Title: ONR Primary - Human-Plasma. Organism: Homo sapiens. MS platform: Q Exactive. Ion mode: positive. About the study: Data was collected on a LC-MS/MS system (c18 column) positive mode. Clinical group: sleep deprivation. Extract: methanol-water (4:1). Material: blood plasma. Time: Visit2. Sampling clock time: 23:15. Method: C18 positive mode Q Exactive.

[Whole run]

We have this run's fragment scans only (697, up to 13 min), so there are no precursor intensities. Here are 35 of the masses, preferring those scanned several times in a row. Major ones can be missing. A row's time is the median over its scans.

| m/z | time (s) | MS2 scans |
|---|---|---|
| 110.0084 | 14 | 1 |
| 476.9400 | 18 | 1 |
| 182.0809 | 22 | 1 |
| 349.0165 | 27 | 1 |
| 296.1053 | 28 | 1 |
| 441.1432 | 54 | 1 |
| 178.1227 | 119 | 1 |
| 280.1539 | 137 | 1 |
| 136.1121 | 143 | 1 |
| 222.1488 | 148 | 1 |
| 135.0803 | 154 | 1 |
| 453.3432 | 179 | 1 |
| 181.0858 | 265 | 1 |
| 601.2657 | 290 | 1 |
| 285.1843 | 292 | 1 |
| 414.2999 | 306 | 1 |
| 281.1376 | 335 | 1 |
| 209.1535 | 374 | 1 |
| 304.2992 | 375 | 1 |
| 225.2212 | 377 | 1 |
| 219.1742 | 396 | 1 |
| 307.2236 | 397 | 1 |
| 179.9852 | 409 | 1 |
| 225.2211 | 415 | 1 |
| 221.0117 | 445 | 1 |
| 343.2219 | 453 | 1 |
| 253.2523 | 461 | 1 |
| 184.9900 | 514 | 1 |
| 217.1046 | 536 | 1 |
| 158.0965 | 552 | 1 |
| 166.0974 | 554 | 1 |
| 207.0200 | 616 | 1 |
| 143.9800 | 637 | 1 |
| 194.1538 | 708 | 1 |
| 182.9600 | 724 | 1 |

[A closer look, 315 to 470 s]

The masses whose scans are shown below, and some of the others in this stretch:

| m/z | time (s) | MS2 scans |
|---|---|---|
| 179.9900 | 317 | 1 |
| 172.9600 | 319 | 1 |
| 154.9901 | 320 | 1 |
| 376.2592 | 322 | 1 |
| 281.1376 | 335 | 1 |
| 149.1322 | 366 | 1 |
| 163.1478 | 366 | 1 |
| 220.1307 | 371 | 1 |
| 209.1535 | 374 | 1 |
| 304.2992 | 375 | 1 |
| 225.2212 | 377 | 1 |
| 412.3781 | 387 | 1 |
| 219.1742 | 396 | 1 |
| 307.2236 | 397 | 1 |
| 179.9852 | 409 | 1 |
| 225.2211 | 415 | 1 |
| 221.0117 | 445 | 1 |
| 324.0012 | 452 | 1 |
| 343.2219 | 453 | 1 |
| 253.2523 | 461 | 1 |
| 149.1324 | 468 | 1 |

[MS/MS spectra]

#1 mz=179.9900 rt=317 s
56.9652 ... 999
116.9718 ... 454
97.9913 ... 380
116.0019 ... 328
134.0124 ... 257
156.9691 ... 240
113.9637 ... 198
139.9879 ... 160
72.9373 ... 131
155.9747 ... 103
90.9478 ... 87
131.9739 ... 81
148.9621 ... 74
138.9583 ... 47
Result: Reads as inorganic or metal-containing ion. (p = 0.80)

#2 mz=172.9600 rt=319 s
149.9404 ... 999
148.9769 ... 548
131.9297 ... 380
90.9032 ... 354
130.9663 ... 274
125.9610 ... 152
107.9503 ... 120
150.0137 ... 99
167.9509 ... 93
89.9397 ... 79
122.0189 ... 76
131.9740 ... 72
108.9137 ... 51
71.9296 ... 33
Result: Reads as inorganic or metal-containing ion. (p = 0.80)

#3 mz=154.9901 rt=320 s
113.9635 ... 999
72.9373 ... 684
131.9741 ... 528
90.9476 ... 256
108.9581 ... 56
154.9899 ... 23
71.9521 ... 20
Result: Reads as inorganic or metal-containing ion. (p = 0.80)

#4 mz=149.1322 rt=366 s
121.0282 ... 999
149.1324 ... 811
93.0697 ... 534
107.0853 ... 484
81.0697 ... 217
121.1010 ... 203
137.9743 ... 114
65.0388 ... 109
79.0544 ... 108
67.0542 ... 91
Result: Ion formula C11H17+; adduct and structure open. (p = 1.00).
Peaks: 65.0388 C5H5+ | 67.0542 C5H7+ | 79.0544 C6H7+ | 81.0697 C6H9+ | 93.0697 C7H9+ | 107.0853 C8H11+ | 121.1010 C9H13+ | 149.1324 precursor

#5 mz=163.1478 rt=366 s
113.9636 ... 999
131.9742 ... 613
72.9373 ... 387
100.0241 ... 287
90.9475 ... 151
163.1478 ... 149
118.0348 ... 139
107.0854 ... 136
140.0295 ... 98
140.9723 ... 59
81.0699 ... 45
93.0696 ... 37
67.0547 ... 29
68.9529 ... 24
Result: Ion formula probably C12H19+. May be an in-source fragment. Much of the strong signal is not assigned to this ion.

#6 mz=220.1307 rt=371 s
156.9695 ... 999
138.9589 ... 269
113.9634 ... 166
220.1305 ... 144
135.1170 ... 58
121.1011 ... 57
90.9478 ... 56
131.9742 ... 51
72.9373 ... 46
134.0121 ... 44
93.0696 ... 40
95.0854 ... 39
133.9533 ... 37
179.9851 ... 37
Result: Fragments with one fitting formula: 135.1170 C10H15+, 121.1011 C9H13+.

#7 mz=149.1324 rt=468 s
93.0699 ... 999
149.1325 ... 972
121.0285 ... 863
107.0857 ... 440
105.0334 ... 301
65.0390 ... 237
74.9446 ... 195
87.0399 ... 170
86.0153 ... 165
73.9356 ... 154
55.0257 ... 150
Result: Ion formula C11H17+; adduct and structure open.

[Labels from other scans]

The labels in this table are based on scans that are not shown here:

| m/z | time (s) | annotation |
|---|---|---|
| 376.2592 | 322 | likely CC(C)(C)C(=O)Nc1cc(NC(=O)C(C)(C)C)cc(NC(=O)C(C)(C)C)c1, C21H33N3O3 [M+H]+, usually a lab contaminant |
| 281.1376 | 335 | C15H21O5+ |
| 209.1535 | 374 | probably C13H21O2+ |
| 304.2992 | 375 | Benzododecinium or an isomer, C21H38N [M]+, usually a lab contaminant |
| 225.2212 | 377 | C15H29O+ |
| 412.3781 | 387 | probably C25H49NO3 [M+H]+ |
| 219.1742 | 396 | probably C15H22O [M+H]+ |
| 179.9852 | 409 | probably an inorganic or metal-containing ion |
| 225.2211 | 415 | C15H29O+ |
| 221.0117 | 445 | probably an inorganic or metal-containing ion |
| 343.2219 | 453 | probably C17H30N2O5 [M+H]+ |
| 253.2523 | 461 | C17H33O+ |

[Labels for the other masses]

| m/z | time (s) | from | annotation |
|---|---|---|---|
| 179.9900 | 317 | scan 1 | probably an inorganic or metal-containing ion |
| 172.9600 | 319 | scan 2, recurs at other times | probably an inorganic or metal-containing ion (perhaps background, or a peak's tail) |
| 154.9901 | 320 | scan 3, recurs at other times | probably an inorganic or metal-containing ion (perhaps background, or a peak's tail) |
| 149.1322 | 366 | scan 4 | C11H17+ |
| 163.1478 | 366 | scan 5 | tentatively C12H19+ (the spectrum may be mixed) |
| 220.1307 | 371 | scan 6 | unknown |
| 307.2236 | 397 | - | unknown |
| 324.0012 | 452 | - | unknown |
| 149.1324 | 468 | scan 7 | probably C11H17+ |